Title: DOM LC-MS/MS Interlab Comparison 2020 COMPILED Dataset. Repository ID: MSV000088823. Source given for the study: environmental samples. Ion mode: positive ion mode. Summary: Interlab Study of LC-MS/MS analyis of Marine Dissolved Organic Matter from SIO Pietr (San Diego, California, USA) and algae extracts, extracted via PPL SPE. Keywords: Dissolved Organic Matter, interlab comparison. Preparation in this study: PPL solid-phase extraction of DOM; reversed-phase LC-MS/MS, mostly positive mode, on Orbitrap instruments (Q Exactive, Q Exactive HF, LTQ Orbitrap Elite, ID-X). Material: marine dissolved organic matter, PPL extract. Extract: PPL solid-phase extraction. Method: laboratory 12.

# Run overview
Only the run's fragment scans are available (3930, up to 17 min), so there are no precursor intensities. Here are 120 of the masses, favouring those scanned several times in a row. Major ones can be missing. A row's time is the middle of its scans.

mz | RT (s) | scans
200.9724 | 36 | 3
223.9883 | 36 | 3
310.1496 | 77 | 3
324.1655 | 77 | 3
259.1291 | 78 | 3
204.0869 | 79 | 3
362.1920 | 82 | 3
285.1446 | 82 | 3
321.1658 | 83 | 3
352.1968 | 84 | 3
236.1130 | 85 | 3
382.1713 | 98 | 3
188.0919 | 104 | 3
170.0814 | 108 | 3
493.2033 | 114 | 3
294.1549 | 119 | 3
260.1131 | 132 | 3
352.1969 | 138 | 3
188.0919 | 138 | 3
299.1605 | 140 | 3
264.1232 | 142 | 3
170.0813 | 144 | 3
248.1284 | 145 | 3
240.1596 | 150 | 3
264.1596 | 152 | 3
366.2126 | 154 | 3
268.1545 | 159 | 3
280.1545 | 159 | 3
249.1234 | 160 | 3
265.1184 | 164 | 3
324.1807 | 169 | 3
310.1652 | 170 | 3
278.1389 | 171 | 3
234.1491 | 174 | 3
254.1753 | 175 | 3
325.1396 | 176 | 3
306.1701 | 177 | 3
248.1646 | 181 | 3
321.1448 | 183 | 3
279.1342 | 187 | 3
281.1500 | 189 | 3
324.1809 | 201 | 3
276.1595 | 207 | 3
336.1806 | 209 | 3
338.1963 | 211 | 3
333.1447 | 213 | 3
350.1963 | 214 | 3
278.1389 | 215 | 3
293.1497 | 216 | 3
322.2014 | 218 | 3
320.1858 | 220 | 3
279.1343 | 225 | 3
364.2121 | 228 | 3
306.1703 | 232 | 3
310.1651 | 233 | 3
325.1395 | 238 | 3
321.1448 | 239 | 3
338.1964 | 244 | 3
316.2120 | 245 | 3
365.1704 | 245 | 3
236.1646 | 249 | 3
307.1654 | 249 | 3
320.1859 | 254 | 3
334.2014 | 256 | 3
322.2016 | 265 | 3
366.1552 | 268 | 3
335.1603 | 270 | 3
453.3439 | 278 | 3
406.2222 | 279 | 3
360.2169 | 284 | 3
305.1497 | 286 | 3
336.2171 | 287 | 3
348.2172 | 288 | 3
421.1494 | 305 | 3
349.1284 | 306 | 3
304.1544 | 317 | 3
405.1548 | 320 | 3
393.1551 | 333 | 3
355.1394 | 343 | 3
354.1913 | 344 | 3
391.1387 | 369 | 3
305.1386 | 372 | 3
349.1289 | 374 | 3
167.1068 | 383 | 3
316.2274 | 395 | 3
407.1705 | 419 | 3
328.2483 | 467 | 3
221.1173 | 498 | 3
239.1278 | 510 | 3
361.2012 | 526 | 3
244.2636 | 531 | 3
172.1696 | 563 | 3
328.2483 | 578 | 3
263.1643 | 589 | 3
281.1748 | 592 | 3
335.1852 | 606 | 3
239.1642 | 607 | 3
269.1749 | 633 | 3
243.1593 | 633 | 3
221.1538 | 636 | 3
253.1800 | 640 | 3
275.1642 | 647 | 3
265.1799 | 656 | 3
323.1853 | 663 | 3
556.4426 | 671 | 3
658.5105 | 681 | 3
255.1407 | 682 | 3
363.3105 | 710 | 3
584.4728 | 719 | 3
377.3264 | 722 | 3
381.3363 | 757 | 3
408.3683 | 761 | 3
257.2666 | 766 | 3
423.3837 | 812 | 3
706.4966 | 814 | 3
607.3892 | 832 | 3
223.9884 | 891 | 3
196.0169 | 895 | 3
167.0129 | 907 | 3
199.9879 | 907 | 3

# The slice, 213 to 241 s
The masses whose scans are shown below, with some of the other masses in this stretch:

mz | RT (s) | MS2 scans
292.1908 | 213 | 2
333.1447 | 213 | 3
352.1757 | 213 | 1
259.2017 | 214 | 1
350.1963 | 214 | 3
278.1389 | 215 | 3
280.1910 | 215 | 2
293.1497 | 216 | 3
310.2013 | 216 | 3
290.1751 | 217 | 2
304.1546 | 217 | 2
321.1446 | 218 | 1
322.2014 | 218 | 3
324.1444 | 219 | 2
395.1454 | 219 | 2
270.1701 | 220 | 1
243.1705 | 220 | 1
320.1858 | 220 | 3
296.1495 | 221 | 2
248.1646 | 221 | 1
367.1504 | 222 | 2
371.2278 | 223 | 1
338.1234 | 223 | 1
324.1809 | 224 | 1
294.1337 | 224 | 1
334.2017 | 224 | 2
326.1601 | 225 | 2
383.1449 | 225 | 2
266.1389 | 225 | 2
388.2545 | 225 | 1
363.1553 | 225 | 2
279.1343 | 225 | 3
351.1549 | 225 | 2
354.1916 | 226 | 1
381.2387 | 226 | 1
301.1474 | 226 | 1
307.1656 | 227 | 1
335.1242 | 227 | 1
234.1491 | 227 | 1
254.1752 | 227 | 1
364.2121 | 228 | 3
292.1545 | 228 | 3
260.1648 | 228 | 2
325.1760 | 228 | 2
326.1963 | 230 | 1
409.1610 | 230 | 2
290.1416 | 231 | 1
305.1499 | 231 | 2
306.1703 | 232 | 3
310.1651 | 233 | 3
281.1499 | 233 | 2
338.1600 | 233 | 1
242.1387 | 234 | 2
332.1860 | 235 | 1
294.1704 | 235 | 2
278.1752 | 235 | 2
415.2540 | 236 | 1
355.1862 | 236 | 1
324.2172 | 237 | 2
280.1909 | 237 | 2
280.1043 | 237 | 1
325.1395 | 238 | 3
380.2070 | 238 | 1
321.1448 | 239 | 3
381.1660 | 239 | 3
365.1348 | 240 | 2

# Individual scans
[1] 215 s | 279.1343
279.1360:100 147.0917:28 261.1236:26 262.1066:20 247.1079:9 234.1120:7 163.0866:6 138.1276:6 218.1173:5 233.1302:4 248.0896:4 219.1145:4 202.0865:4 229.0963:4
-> Ion C14H19N2O4+, likely [M+H]+ of C14H18N2O4; structure open.
Peak assignments:
138.1276: C9H16N+ (loss of C5H3NO4)
147.0917: C9H11N2+ (loss of C5H8O4)
163.0866: C9H11N2O+ (loss of C5H8O3)
202.0865: C12H12NO2+ (loss of C2H7NO2)
218.1173: C13H16NO2+ (loss of CH3NO2)
219.1145: C12H15N2O2+ (loss of C2H4O2)
247.1079: C13H15N2O3+ (loss of CH4O)
261.1236: C14H17N2O3+ (loss of H2O)
279.1360: C14H19N2O4+ precursor

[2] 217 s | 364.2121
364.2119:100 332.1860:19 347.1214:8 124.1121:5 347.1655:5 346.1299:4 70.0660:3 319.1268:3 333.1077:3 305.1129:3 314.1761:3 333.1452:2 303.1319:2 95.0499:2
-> Ion formula probably C20H30NO5+. This scan alone may not settle the call.

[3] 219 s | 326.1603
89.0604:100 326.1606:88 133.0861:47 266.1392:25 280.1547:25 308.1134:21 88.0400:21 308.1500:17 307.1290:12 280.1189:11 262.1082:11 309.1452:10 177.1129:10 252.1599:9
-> Ion C16H24NO6+, likely [M+H]+ of C16H23NO6; structure open. Likely class: Carboxylic acids and derivatives.
Peak assignments:
88.0400: C3H6NO2+
89.0604: C4H9O2+
177.1129: C8H17O4+ (loss of C8H7NO2)
252.1599: C14H22NO3+ (loss of C2H2O3)
262.1082: C14H16NO4+
266.1392: C14H20NO4+ (loss of C2H4O2)
280.1189: C14H18NO5+ (loss of C2H6O)
280.1547: C15H22NO4+ (loss of CH2O2)
308.1500: C16H22NO5+ (loss of H2O)
326.1606: C16H24NO6+ precursor

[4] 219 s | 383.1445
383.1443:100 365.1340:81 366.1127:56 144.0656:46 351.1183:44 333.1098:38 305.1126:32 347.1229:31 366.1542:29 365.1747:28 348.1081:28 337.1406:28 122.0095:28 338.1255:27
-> Ion C17H23N2O8+, likely [M+H]+ of C17H22N2O8; structure open. This scan alone may not settle the call.
Peak assignments:
122.0095: C2H4NO5+
144.0656: C6H10NO3+
305.1126: C12H19NO8+•
333.1098: C16H17N2O6+
337.1406: C16H21N2O6+ (loss of CH2O2)
338.1255: C16H20NO7+ (loss of CH3NO)
348.1081: C17H18NO7+ (loss of H2O + NH3)
383.1443: C17H23N2O8+ precursor

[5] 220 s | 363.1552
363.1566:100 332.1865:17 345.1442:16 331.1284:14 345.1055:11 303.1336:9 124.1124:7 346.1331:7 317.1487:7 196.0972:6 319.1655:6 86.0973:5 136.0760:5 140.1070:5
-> Ion formula probably C18H23N2O6+. This scan alone may not settle the call.

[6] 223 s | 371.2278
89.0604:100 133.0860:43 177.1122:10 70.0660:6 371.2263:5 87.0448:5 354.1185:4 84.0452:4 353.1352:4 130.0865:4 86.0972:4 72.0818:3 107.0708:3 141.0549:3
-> Ranked ion formulas (unconfirmed): C16H35O9+, score 0.69. If right, neutral C16H34O9, [M+H]+. If C16H35O9+: peaks explained: 177.1122 C8H17O4+, 89.0604 C4H9O2+, 87.0448 C4H7O2+.

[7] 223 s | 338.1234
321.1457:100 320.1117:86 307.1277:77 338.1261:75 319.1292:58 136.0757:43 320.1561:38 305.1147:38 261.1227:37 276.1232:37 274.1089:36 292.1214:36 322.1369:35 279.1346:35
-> Losses from the precursor: CH2O2 + H2O to 274.1089.

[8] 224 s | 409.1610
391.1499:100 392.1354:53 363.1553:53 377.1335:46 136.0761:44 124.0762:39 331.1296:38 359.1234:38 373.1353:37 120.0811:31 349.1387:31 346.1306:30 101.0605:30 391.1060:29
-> Ion formula probably C19H25N2O8+.
Peak assignments:
101.0605: C5H9O2+
120.0811: C8H10N+
124.0762: C7H10NO+
136.0761: C8H10NO+
331.1296: C17H19N2O5+ (loss of C2H6O3)
346.1306: C18H20NO6+ (loss of CH5NO2)
363.1553: C18H23N2O6+ (loss of CH2O2)
391.1499: C19H23N2O7+ (loss of H2O)
392.1354: C19H22NO8+ (loss of NH3)

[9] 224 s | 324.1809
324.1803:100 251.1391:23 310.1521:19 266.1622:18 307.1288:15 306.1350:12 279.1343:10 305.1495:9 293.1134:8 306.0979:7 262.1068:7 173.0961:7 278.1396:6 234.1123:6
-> Ion formula probably C17H26NO5+. Another ion of the same compound would help confirm this.

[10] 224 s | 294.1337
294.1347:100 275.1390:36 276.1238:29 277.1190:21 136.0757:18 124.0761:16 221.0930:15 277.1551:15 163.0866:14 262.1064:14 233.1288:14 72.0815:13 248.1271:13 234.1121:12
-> Ion C15H20NO5+, likely [M+H]+ of C15H19NO5; structure open.

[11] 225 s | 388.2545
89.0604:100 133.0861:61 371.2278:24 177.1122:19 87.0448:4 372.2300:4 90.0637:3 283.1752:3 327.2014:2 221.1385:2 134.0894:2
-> Octaethylene glycol, OCCOCCOCCOCCOCCOCCOCCOCCO; C16H34O9, [M+NH4]+. No standard was run. Likely class: Organooxygen compounds.
Peak assignments:
87.0448: C4H7O2+
89.0604: C4H9O2+ (*CCOCCO)
177.1122: C8H17O4+ (*CCOCCOCCOCCO)
371.2278: C16H35O9+ (loss of NH3)
Candidates for C16H34O9 [M+NH4]+, with the chance of each:
0.91 Octaethylene glycol, OCCOCCOCCOCCOCCOCCOCCOCCO
0.09 other

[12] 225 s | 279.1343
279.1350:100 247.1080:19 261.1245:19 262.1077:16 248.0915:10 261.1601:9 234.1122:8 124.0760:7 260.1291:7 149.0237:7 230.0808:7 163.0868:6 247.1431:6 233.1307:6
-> The ion is C14H19N2O4+.
Peak assignments:
124.0760: C7H10NO+ (loss of C7H9NO3)
149.0237: C8H5O3+ (loss of C6H14N2O)
163.0868: C9H11N2O+ (loss of C5H8O3)
247.1080: C13H15N2O3+ (loss of CH4O)
261.1245: C14H17N2O3+ (loss of H2O)
262.1077: C14H16NO4+ (loss of NH3)
279.1350: C14H19N2O4+ precursor

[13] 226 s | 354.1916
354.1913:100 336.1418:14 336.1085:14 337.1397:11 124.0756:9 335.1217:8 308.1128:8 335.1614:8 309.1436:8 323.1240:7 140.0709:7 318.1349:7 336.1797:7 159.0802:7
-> Ion formula probably C18H28NO6+.

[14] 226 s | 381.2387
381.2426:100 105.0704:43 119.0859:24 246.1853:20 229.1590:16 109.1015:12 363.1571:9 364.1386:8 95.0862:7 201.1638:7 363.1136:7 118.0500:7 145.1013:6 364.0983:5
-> Ranked ion formulas (unconfirmed): C20H33N2O5+, score 0.60. If right, neutral C20H32N2O5, [M+H]+. If C20H33N2O5+: peaks explained: 246.1853 C16H24NO+, 229.1590 C16H21O+, 201.1638 C15H21+, 145.1013 C11H13+, 119.0859 C9H11+, 118.0500 C4H8NO3+, 109.1015 C8H13+, 105.0704 C8H9+, 95.0862 C7H11+.

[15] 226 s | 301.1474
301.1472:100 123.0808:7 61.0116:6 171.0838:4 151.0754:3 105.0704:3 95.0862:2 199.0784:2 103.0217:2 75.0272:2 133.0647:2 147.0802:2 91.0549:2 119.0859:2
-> Small ions: 119.0859 C9H11+, 105.0704 C8H9+, 95.0862 C7H11+, 91.0549 C7H7+. Commonly read as 91.0549 (benzyl or tropylium), though other structures fit.

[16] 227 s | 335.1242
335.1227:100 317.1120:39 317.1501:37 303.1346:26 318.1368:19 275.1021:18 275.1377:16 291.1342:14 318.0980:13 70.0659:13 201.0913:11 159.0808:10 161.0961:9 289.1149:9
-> The ion is C16H19N2O6+. This scan alone may not settle the call.
Peak assignments:
70.0659: C4H8N+
159.0808: C11H11O+ (loss of C5H8N2O5)
161.0961: C11H13O+ (loss of C5H6N2O5)
201.0913: C13H13O2+ (loss of C3H6N2O4)
291.1342: C15H19N2O4+ (loss of CO2)
318.0980: C16H16NO6+ (loss of NH3)
335.1227: C16H19N2O6+ precursor

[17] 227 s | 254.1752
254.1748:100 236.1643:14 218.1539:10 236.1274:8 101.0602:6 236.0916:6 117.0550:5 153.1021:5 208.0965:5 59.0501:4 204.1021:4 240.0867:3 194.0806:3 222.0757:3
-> Ion C14H24NO3+, likely [M+H]+ of C14H23NO3; structure open.
Peak assignments:
59.0501: C3H7O+ (loss of C11H17NO2)
101.0602: C5H9O2+ (loss of C9H15NO)
117.0550: C5H9O3+ (loss of C9H15N)
218.1539: C14H20NO+ (loss of 2 H2O)
236.1643: C14H22NO2+ (loss of H2O)
254.1748: C14H24NO3+ precursor

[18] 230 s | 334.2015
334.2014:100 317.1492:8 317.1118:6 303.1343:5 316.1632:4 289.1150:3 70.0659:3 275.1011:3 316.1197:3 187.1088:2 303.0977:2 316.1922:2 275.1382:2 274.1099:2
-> Ion formula probably C19H28NO4+.

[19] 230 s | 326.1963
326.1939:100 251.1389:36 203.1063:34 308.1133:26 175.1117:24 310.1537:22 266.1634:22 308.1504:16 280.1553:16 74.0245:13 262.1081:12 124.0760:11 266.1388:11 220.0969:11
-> Losses from the precursor: C2H6O to 280.1553. Small ions: 124.0760 C7H10NO+.

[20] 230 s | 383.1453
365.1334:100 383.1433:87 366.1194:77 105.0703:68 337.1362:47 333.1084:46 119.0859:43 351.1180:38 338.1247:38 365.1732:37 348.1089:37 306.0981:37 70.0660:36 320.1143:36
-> Ion formula probably C17H23N2O8+. This scan alone may not settle the call.
Peak assignments:
70.0660: C4H8N+
105.0703: C8H9+
119.0859: C9H11+
306.0981: C15H16NO6+ (loss of C2H7NO2)
320.1143: C16H18NO6+ (loss of CH5NO2)
333.1084: C16H17N2O6+
338.1247: C16H20NO7+ (loss of CH3NO)
348.1089: C17H18NO7+ (loss of H2O + NH3)
366.1194: C17H20NO8+ (loss of NH3)
383.1433: C17H23N2O8+ precursor

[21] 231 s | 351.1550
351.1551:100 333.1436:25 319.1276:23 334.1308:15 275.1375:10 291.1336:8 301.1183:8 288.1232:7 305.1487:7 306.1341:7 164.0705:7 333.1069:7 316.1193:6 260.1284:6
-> The ion is C17H23N2O6+.

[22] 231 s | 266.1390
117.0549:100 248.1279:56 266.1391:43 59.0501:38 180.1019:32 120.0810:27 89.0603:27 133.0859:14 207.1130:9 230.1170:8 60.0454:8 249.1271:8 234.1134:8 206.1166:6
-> The ion is C14H20NO4+.
Peak assignments:
59.0501: C3H7O+
60.0454: C2H6NO+
117.0549: C5H9O3+ (loss of C9H11NO)
120.0810: C8H10N+ (loss of C6H10O4)
180.1019: C10H14NO2+ (loss of C4H6O2)
234.1134: C13H16NO3+ (loss of CH4O)
266.1391: C14H20NO4+ precursor

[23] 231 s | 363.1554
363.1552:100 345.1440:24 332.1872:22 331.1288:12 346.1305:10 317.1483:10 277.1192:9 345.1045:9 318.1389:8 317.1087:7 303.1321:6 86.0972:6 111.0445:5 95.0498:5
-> Ion formula probably C18H23N2O6+.
Peak assignments:
86.0972: C5H12N+
95.0498: C6H7O+
111.0445: C6H7O2+
277.1192: C14H17N2O4+ (loss of C4H6O2)
331.1288: C17H19N2O5+ (loss of CH4O)
346.1305: C18H20NO6+ (loss of NH3)
363.1552: C18H23N2O6+ precursor

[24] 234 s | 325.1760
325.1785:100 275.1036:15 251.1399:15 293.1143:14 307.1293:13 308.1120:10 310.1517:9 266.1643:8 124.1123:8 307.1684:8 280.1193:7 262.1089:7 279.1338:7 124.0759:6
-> Ion formula probably C16H25N2O5+.
Peak assignments:
124.0759: C7H10NO+
124.1123: C8H14N+
251.1399: C13H19N2O3+ (loss of C3H6O2)
262.1089: C14H16NO4+
266.1643: C14H22N2O3+•
279.1338: C14H19N2O4+ (loss of C2H6O)
280.1193: C14H18NO5+ (loss of C2H7N)
325.1785: C16H25N2O5+ precursor

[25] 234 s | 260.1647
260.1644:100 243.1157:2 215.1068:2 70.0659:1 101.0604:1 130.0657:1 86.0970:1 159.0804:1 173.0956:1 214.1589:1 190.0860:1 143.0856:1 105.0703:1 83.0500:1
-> The ion is C16H22NO2+.
Peak assignments:
70.0659: C4H8N+ (loss of C12H14O2)
83.0500: C5H7O+ (loss of C11H15NO)
86.0970: C5H12N+ (loss of C11H10O2)
101.0604: C5H9O2+ (loss of C11H13N)
105.0703: C8H9+ (loss of C8H13NO2)
130.0657: C9H8N+ (loss of C7H14O2)
143.0856: C11H11+ (loss of C5H11NO2)
159.0804: C11H11O+ (loss of C5H11NO)
190.0860: C11H12NO2+ (loss of C5H10)
214.1589: C15H20N+ (loss of CH2O2)
215.1068: C14H15O2+ (loss of C2H7N)
260.1644: C16H22NO2+ precursor

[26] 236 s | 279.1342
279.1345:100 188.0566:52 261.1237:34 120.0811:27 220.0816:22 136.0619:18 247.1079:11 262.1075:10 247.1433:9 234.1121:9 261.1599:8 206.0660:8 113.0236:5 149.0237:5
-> Ion formula probably C14H19N2O4+. This scan alone may not settle the call.

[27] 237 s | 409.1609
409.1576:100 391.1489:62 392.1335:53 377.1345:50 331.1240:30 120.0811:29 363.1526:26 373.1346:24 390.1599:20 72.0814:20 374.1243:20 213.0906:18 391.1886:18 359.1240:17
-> Losses from the precursor: H2O + NH3 to 374.1243. Ranked ion formulas (unconfirmed): C20H26FN2O4S+, score 0.77. If right, neutral C20H25FN2O4S, [M+H]+. If C20H26FN2O4S+: assigned product ions: 392.1335 C20H23FNO4S+, 391.1489 C20H24FN2O3S+, 377.1345 C19H22FN2O3S+, 374.1243 C20H21FNO3S+, 359.1240 C19H20FN2O2S+, 213.0906 C6H17N2O4S+, 120.0811 C8H10N+, 72.0814 C4H10N+.

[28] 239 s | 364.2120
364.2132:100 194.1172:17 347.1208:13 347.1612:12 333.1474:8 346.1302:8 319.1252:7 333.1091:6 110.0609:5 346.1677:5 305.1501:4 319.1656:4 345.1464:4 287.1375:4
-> Ion formula probably C20H30NO5+. This scan alone may not settle the call.

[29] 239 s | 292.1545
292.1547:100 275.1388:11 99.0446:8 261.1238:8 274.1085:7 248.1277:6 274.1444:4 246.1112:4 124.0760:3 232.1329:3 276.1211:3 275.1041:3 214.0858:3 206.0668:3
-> Ion formula probably C16H22NO4+.

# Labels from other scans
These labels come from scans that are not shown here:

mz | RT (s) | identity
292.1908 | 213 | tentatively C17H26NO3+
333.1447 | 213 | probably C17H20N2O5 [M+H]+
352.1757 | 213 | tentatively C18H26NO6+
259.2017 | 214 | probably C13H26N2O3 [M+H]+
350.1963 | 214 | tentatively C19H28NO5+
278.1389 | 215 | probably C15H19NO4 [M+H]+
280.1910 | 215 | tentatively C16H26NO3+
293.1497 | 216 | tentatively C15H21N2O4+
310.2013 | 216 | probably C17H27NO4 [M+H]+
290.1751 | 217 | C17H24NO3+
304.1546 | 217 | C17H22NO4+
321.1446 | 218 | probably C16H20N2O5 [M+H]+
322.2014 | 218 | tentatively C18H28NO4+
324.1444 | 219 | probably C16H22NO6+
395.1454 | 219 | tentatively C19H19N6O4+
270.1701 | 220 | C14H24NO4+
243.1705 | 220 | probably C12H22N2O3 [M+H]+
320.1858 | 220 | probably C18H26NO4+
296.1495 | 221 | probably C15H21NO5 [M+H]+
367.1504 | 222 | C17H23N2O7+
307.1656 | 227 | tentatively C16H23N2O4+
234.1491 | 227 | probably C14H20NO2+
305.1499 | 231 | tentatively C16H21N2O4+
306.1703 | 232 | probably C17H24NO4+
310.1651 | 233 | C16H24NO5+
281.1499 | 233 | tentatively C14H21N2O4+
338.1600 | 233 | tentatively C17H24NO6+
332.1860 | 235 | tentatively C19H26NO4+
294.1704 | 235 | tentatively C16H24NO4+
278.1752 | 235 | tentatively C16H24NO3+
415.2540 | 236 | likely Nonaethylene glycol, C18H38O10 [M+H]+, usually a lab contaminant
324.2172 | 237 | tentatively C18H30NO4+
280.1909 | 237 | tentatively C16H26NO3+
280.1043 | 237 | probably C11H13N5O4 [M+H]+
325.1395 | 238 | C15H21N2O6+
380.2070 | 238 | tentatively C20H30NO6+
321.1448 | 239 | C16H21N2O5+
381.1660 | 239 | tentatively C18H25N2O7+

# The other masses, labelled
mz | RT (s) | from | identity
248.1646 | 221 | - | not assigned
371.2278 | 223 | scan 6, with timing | probably [M+H]+ of the molecule that gives 388.2545 (Octaethylene glycol), usually a lab contaminant
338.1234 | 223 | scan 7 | not assigned
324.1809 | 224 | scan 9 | tentatively C17H26NO5+
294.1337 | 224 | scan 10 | probably C15H19NO5 [M+H]+
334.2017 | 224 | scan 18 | tentatively C19H28NO4+
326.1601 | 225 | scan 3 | probably C16H23NO6 [M+H]+
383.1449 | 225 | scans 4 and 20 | probably C17H22N2O8 [M+H]+
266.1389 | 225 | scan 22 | C14H20NO4+
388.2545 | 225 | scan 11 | Octaethylene glycol, C16H34O9 [M+NH4]+, usually a lab contaminant
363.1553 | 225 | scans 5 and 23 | tentatively C18H23N2O6+
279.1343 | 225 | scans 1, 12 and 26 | probably C14H18N2O4 [M+H]+
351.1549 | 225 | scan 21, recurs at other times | probably C17H23N2O6+ (perhaps background, or a peak's tail)
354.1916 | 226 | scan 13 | tentatively C18H28NO6+
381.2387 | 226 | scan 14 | not assigned
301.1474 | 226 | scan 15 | not assigned
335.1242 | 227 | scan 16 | probably C16H19N2O6+
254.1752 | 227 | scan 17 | probably C14H23NO3 [M+H]+
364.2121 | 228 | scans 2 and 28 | tentatively C20H30NO5+
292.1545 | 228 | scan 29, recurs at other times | tentatively C16H22NO4+ (perhaps background, or a peak's tail)
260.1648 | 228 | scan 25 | C16H22NO2+
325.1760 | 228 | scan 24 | tentatively C16H25N2O5+
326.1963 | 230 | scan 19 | not assigned
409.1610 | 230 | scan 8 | tentatively C19H25N2O8+
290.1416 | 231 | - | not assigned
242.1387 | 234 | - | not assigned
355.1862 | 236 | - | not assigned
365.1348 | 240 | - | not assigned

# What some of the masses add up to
- At 225 s, 2 masses probably come from one molecule, Octaethylene glycol (C16H34O9), usually a lab contaminant: 388.2545 [M+NH4]+ and 371.2278 [M+H]+.